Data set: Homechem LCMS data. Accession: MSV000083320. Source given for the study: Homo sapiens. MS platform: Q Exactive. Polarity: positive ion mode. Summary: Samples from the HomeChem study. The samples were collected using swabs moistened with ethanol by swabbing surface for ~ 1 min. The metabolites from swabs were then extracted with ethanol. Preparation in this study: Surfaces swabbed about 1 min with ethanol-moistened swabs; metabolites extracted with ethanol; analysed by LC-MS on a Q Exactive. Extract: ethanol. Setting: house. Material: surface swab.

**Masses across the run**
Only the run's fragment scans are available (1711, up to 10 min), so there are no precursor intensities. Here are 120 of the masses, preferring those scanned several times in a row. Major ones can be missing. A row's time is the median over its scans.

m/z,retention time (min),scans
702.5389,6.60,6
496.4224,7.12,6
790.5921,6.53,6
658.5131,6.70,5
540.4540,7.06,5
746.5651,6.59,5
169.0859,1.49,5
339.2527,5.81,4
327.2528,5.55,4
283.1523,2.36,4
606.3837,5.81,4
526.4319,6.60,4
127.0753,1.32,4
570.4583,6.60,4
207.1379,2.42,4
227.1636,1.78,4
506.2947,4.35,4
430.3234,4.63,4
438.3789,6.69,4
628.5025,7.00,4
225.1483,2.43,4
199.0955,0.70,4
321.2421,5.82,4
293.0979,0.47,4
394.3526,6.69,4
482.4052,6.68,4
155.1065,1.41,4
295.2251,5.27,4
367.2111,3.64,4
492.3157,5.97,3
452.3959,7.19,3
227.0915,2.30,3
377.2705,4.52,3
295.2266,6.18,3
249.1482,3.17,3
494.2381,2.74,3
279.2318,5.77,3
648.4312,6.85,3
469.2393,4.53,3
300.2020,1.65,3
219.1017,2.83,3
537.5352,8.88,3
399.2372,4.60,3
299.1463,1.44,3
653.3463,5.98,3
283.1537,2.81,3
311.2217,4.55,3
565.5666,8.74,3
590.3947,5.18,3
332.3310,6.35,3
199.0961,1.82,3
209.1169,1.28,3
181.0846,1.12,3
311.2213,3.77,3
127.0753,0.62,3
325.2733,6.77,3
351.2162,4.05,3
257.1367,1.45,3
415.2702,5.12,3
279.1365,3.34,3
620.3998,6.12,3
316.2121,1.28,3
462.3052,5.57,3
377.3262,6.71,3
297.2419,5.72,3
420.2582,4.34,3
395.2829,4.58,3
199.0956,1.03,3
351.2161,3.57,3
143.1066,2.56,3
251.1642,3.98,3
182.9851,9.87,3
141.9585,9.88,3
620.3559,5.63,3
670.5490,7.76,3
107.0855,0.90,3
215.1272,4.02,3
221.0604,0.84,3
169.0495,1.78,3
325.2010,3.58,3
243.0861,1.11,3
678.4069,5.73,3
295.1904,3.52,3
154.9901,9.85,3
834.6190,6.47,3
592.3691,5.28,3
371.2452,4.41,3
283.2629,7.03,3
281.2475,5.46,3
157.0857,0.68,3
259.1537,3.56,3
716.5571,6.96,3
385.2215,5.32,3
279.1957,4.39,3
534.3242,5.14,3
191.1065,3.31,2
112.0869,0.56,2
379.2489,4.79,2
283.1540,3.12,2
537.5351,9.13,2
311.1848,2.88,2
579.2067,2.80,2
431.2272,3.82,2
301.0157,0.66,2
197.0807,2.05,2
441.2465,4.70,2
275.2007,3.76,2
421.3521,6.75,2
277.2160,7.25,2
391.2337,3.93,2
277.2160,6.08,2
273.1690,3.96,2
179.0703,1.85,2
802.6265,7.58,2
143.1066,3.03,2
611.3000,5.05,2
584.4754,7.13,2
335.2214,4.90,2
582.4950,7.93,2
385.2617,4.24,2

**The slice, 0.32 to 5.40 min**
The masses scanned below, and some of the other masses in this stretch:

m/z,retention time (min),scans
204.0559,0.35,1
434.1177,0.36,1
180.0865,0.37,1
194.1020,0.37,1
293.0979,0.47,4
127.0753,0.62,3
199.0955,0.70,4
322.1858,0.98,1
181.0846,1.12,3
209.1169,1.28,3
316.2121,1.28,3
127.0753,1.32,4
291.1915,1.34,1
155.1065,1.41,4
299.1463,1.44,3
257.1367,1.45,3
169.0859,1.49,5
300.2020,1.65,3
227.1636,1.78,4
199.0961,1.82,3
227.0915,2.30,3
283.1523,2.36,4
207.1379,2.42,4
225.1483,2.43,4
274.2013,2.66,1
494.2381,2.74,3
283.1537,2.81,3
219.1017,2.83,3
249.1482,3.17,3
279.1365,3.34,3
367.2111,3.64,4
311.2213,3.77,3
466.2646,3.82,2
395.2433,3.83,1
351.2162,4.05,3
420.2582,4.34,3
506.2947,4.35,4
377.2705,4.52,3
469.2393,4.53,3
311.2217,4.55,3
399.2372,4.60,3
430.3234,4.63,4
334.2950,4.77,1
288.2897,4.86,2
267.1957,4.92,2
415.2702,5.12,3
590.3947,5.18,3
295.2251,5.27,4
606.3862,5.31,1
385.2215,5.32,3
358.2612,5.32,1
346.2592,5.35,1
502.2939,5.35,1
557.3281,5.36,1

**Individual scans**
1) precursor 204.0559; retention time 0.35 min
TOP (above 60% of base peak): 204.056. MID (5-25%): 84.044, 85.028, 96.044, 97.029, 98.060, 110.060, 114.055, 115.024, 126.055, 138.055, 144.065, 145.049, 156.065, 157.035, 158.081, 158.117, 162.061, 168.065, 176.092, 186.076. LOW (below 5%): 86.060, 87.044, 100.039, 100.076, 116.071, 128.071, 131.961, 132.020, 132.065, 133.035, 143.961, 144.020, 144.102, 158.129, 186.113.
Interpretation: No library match. No confident formula. By mass alone: 158.081 C7H12NO3+, 156.065 C7H10NO3+, 144.065 C6H10NO3+, 132.065 C5H10NO3+, 128.071 C6H10NO2+, 126.055 C6H8NO2+.

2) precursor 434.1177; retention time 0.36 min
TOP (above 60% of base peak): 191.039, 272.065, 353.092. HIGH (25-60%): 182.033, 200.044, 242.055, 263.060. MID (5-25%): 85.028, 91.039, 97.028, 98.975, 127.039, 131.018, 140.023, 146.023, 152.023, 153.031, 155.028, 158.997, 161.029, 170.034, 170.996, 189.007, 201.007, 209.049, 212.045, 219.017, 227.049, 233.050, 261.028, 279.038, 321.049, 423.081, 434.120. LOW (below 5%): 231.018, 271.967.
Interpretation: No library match. No confident formula. Mass differences fit C6H10O5 to 272.065. By mass alone: 127.039 C6H7O3+, 97.028 C5H5O2+, 91.039 C3H7O3+, 85.028 C4H5O2+.

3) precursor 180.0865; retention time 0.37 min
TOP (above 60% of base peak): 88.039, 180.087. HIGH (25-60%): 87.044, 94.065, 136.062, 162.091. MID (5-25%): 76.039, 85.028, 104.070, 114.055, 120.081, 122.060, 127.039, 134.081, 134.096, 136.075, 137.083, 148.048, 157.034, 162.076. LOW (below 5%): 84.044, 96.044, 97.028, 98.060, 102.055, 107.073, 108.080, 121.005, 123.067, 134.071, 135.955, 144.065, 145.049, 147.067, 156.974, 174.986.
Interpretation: Ion C6H14NO5+, likely [M+H]+ of C6H13NO5; structure open.
Possible structures for C6H13NO5 [M+H]+ (probability): Tricine, O=C(O)CNC(CO)(CO)CO, p=0.24; 2-(2,3,4-trihydroxybutylamino)acetic acid, O=C(O)CNCC(O)C(O)CO, p=0.12; other, p=0.64
Annotated peaks: 76.039 C2H6NO2+; 84.044 C4H6NO+; 85.028 C4H5O2+; 87.044 C4H7O2+ (C2H7NO3 lost); 88.039 C3H6NO2+ (C3H8O3 lost); 96.044 C5H6NO+; 97.028 C5H5O2+; 98.060 C5H8NO+; 104.070 C4H10NO2+ (C2H4O3 lost); 114.055 C5H8NO2+; 127.039 C6H7O3+ (2 H2O + NH3 lost); 134.081 C5H12NO3+ (CH2O2 lost); 144.065 C6H10NO3+ (2 H2O lost); 145.049 C6H9O4+ (H2O + NH3 lost); 162.076 C6H12NO4+ (H2O lost); 180.087 C6H14NO5+ (precursor)

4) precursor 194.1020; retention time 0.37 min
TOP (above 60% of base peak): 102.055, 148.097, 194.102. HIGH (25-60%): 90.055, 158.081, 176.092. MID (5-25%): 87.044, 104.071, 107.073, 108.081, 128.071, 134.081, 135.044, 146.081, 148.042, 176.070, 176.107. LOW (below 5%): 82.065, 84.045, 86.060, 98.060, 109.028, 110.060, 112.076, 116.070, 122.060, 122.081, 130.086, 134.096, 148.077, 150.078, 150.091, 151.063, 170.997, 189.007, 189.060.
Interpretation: Ion C7H16NO5+, likely [M+H]+ of C7H15NO5; structure open. Likely class: Carboxylic acids and derivatives.
Annotated peaks: 82.065 C5H8N+; 87.044 C4H7O2+; 90.055 C3H8NO2+; 102.055 C4H8NO2+ (C3H8O3 lost); 104.071 C4H10NO2+ (C3H6O3 lost); 116.070 C5H10NO2+ (C2H6O3 lost); 128.071 C6H10NO2+; 134.081 C5H12NO3+ (C2H4O2 lost); 146.081 C6H12NO3+ (CH4O2 lost); 148.097 C6H14NO3+ (CH2O2 lost); 158.081 C7H12NO3+ (2 H2O lost); 176.092 C7H14NO4+ (H2O lost); 194.102 C7H16NO5+ (precursor)

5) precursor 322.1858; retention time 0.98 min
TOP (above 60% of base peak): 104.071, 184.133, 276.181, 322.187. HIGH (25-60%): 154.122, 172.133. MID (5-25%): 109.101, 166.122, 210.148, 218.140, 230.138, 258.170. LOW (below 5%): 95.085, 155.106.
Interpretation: Ion C14H28NO7+, likely [M+H]+ of C14H27NO7; structure open. Likely class: Carboxylic acids and derivatives.
Possible structures for C14H27NO7 [M+H]+ (probability): O=C(O)CCCCCCCC(NCC(O)C(O)CO)C(=O)O (in silico), p=0.22; other, p=0.78
Annotated peaks: 95.085 C7H11+; 104.071 C4H10NO2+; 109.101 C8H13+; 154.122 C9H16NO+; 155.106 C9H15O2+; 166.122 C10H16NO+; 172.133 C9H18NO2+; 184.133 C10H18NO2+; 210.148 C12H20NO2+; 218.140 C10H20NO4+; 230.138 C11H20NO4+ (C3H8O3 lost); 258.170 C13H24NO4+ (CH2O2 + H2O lost); 276.181 C13H26NO5+ (CH2O2 lost); 322.187 C14H28NO7+ (precursor)

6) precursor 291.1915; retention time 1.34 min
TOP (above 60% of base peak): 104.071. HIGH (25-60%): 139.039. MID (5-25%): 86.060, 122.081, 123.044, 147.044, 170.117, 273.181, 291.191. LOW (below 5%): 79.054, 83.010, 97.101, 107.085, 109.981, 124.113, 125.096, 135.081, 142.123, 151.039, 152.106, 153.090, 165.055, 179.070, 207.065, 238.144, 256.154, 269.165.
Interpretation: Formula only (level 4): C13H26N2O5, [M+H]+.
Annotated peaks: 86.060 C4H8NO+; 104.071 C4H10NO2+; 107.085 C8H11+; 122.081 C4H12NO3+; 123.044 C7H7O2+; 139.039 C7H7O3+; 147.044 C9H7O2+; 170.117 C9H16NO2+; 273.181 C13H25N2O4+ (H2O lost); 291.191 C13H27N2O5+ (precursor)

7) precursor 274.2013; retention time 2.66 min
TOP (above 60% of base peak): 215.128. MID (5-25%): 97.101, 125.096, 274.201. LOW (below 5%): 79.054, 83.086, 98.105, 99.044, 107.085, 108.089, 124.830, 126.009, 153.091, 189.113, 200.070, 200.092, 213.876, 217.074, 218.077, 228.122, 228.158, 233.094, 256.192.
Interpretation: Ion C14H28NO4+, likely [M]+ of C14H28NO4; structure open. Likely class: Organonitrogen compounds.
Possible structures for C14H28NO4 [M]+ (probability): 2-(8-carboxyoctanoyloxy)ethyl-trimethylazanium, C[N+](C)(C)CCOC(=O)CCCCCCCC(=O)O (in silico), p=0.21; other, p=0.79
Annotated peaks: 97.101 C7H13+; 215.128 C11H19O4+ (C3H9N lost); 274.201 C14H28NO4+ (precursor)

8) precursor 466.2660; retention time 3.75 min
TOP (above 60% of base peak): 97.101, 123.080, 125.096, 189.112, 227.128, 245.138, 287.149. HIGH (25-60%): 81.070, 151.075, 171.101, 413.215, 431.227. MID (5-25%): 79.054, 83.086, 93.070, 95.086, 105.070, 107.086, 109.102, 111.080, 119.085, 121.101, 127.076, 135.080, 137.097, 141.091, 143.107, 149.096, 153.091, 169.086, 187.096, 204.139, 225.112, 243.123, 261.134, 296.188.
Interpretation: Ion formula C21H40NO10+; adduct and structure open.
Annotated peaks: 79.054 C6H7+; 81.070 C6H9+; 83.086 C6H11+; 93.070 C7H9+; 95.086 C7H11+; 97.101 C7H13+; 105.070 C8H9+; 107.086 C8H11+; 109.102 C8H13+; 111.080 C7H11O+; 119.085 C9H11+; 127.076 C7H11O2+; 137.097 C9H13O+; 141.091 C8H13O2+; 143.107 C8H15O2+; 149.096 C10H13O+; 151.075 C9H11O2+; 153.091 C9H13O2+; 169.086 C9H13O3+; 171.101 C9H15O3+; 187.096 C9H15O4+; 189.112 C9H17O4+; 204.139 C13H18NO+; 225.112 C12H17O4+; 227.128 C12H19O4+; 243.123 C12H19O5+; 245.138 C12H21O5+; 261.134 C12H21O6+; 287.149 C14H23O6+; 413.215 C21H33O8+ (2 H2O + NH3 lost); 431.227 C21H35O9+ (H2O + NH3 lost)

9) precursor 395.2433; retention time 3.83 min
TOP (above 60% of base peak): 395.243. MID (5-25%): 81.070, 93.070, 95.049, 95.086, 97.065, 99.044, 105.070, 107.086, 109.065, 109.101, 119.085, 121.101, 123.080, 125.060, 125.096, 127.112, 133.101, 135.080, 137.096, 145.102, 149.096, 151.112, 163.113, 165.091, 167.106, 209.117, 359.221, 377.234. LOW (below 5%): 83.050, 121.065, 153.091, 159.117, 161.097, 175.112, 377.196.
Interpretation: Ion formula probably C22H35O6+.
Annotated peaks: 81.070 C6H9+; 83.050 C5H7O+; 93.070 C7H9+; 95.049 C6H7O+; 95.086 C7H11+; 97.065 C6H9O+; 99.044 C5H7O2+; 105.070 C8H9+; 107.086 C8H11+; 109.065 C7H9O+; 109.101 C8H13+; 119.085 C9H11+; 121.065 C8H9O+; 125.060 C7H9O2+; 127.112 C8H15O+; 133.101 C10H13+; 137.096 C9H13O+; 145.102 C11H13+; 149.096 C10H13O+; 151.112 C10H15O+; 153.091 C9H13O2+; 159.117 C12H15+; 161.097 C11H13O+; 163.113 C11H15O+; 165.091 C10H13O2+; 167.106 C10H15O2+; 175.112 C12H15O+; 209.117 C12H17O3+; 359.221 C22H31O4+ (2 H2O lost); 377.234 C22H33O5+ (H2O lost); 395.243 C22H35O6+ (precursor)

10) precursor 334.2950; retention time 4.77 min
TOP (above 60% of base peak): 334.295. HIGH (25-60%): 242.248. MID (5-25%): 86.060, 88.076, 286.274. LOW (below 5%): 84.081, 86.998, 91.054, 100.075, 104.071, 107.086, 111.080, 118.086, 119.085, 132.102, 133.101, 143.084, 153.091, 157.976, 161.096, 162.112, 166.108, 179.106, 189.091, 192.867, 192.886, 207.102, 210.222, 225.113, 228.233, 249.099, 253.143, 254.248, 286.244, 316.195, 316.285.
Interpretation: Ion formula C18H40NO4+; adduct and structure open. Likely class: Organonitrogen compounds.
Annotated peaks: 86.060 C4H8NO+; 88.076 C4H10NO+; 104.071 C4H10NO2+; 132.102 C6H14NO2+; 162.112 C7H16NO3+; 166.108 C6H16NO4+; 242.248 C15H32NO+ (C3H8O3 lost); 254.248 C16H32NO+; 286.274 C17H36NO2+ (CH4O2 lost); 316.285 C18H38NO3+ (H2O lost); 334.295 C18H40NO4+ (precursor)

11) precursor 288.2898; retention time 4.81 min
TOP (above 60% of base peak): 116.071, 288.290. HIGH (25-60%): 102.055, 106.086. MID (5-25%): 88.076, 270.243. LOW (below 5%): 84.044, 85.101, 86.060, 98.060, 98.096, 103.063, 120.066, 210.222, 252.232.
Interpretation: Ion formula C17H38NO2+; adduct and structure open.

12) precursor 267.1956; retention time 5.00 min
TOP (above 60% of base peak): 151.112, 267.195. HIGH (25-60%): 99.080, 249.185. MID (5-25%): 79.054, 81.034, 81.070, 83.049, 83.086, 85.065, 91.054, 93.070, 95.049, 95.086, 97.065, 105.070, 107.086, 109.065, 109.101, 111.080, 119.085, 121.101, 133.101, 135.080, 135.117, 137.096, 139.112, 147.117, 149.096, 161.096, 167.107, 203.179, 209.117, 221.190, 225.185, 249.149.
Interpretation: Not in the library, but it fragments like FA 18:3;O offset by -28.0313 = -C2H4. That gives C16H26O3 ([M+H]+). The formula is firmer than the structure.
Annotated peaks: 79.054 C6H7+; 81.034 C5H5O+; 81.070 C6H9+; 83.049 C5H7O+; 83.086 C6H11+; 91.054 C7H7+; 93.070 C7H9+; 95.049 C6H7O+; 95.086 C7H11+; 97.065 C6H9O+; 99.080 C6H11O+; 105.070 C8H9+; 107.086 C8H11+; 109.065 C7H9O+; 109.101 C8H13+; 111.080 C7H11O+; 119.085 C9H11+; 133.101 C10H13+; 135.117 C10H15+; 137.096 C9H13O+; 147.117 C11H15+; 151.112 C10H15O+; 221.190 C15H25O+ (CH2O2 lost); 249.185 C16H25O2+ (H2O lost); 267.195 C16H27O3+ (precursor)

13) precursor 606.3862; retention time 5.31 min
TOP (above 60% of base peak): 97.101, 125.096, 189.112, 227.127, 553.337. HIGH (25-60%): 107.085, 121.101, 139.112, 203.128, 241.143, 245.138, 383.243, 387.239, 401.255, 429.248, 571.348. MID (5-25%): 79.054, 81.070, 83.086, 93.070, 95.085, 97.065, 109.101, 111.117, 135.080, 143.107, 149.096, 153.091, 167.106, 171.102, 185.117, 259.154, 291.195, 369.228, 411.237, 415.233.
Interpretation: Ion formula probably C30H56NO11+.
Annotated peaks: 79.054 C6H7+; 81.070 C6H9+; 83.086 C6H11+; 93.070 C7H9+; 95.085 C7H11+; 97.065 C6H9O+; 97.101 C7H13+; 107.085 C8H11+; 109.101 C8H13+; 111.117 C8H15+; 139.112 C9H15O+; 143.107 C8H15O2+; 149.096 C10H13O+; 153.091 C9H13O2+; 167.106 C10H15O2+; 171.102 C9H15O3+; 185.117 C10H17O3+; 189.112 C9H17O4+; 203.128 C10H19O4+; 227.127 C12H19O4+; 241.143 C13H21O4+; 245.138 C12H21O5+; 259.154 C13H23O5+; 291.195 C18H27O3+; 369.228 C20H33O6+; 383.243 C21H35O6+; 401.255 C21H37O7+; 415.233 C21H35O8+; 429.248 C22H37O8+; 553.337 C30H49O9+ (2 H2O + NH3 lost); 571.348 C30H51O10+ (H2O + NH3 lost)

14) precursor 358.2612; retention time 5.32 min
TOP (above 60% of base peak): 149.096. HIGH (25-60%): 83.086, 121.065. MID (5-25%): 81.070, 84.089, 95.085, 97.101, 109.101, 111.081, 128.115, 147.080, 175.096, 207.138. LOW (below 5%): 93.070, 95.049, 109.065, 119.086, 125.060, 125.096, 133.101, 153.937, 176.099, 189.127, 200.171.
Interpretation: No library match. No confident formula. By mass alone: 149.096 C10H13O+, 121.065 C8H9O+, 111.081 C7H11O+, 109.101 C8H13+, 97.101 C7H13+, 95.085 C7H11+, 83.086 C6H11+, 81.070 C6H9+.

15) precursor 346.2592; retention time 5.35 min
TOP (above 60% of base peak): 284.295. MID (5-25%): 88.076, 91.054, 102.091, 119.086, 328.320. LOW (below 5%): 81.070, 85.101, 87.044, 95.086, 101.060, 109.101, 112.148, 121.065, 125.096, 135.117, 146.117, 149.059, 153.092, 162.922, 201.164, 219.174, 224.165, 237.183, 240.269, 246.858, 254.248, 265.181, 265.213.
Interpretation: Ion formula C18H36NO5+; adduct and structure open. A better scan would help confirm this.

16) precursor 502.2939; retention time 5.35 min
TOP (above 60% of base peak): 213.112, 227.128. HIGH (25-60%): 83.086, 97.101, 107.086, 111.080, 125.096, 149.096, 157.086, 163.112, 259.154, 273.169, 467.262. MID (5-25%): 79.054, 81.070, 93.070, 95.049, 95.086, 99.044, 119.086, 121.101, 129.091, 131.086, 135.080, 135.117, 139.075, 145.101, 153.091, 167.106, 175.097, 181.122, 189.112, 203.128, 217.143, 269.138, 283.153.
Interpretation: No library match. No confident formula. By mass alone: 163.112 C11H15O+, 157.086 C8H13O3+, 149.096 C10H13O+, 145.101 C11H13+, 135.117 C10H15+, 131.086 C10H11+, 129.091 C7H13O2+, 119.086 C9H11+, 111.080 C7H11O+, 107.086 C8H11+, 99.044 C5H7O2+, 97.101 C7H13+, 95.086 C7H11+, 93.070 C7H9+, 83.086 C6H11+, 81.070 C6H9+, 79.054 C6H7+.

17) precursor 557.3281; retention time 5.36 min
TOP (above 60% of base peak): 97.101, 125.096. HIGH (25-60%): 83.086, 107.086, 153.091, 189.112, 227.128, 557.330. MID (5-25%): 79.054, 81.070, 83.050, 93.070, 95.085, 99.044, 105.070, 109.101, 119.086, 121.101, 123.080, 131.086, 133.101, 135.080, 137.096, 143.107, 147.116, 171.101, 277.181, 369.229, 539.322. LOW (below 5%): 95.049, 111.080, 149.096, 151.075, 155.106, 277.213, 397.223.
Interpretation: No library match. Tentative formulas, best first: C24H49N2O12+, score 0.33. By mass alone: 171.101 C9H15O3+, 147.116 C11H15+, 143.107 C8H15O2+, 137.096 C9H13O+, 133.101 C10H13+, 131.086 C10H11+, 119.086 C9H11+, 109.101 C8H13+, 107.086 C8H11+, 105.070 C8H9+, 99.044 C5H7O2+, 97.101 C7H13+, 95.085 C7H11+, 93.070 C7H9+, 83.086 C6H11+, 83.050 C5H7O+, 81.070 C6H9+, 79.054 C6H7+.

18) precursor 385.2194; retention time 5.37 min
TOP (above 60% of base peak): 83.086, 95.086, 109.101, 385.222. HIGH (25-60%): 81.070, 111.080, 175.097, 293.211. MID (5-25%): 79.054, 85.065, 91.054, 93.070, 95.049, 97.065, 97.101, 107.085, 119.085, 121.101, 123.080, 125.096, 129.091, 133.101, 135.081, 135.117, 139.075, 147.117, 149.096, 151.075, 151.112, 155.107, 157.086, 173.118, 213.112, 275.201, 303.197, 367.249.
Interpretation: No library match. Tentative formulas, best first: C18H34NaO7+, score 0.15. By mass alone: 173.118 C9H17O3+, 157.086 C8H13O3+, 155.107 C9H15O2+, 151.112 C10H15O+, 149.096 C10H13O+, 147.117 C11H15+, 135.117 C10H15+, 133.101 C10H13+, 129.091 C7H13O2+, 119.085 C9H11+, 111.080 C7H11O+, 109.101 C8H13+, 107.085 C8H11+, 97.101 C7H13+, 97.065 C6H9O+, 95.086 C7H11+, 95.049 C6H7O+, 93.070 C7H9+, 91.054 C7H7+, 85.065 C5H9O+, 83.086 C6H11+, 81.070 C6H9+, 79.054 C6H7+.

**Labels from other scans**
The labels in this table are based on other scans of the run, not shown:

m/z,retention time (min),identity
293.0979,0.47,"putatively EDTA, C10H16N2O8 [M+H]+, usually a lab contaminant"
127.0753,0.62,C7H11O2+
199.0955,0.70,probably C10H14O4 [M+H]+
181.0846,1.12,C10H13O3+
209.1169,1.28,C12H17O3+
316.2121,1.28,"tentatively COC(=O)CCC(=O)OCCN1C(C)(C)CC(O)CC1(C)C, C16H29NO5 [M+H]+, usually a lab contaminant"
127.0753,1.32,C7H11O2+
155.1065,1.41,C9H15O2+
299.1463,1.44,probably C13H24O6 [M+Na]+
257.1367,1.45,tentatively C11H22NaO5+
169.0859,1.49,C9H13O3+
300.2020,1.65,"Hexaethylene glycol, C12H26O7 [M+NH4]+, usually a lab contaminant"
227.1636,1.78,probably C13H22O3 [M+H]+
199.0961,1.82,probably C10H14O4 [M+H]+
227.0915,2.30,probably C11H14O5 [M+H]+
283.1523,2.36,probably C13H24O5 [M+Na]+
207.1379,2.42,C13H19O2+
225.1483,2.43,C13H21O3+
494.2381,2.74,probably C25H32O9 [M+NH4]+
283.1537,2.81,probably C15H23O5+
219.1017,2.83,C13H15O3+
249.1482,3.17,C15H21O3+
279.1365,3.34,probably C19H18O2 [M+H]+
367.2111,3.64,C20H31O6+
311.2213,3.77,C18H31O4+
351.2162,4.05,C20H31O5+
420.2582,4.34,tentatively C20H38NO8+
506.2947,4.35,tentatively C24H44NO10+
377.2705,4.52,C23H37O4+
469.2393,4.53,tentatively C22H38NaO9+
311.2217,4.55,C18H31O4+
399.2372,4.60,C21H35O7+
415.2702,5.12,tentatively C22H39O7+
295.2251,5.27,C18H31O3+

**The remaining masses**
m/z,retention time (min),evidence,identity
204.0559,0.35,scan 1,no label
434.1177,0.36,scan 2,no label
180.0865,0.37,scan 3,probably C6H13NO5 [M+H]+
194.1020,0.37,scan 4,probably C7H15NO5 [M+H]+
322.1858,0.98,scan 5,probably C14H27NO7 [M+H]+
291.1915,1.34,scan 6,probably C13H26N2O5 [M+H]+
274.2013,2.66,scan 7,probably C14H28NO4 [M]+
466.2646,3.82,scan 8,C21H40NO10+
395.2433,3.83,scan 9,tentatively C22H35O6+
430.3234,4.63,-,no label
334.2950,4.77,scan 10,C18H40NO4+
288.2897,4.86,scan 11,probably C17H38NO2+
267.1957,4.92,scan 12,probably C16H26O3 [M+H]+
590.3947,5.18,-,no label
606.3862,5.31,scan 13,tentatively C30H56NO11+
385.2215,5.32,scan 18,no label
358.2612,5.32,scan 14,no label
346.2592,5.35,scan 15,probably C18H36NO5+
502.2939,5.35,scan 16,no label
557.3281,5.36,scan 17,no label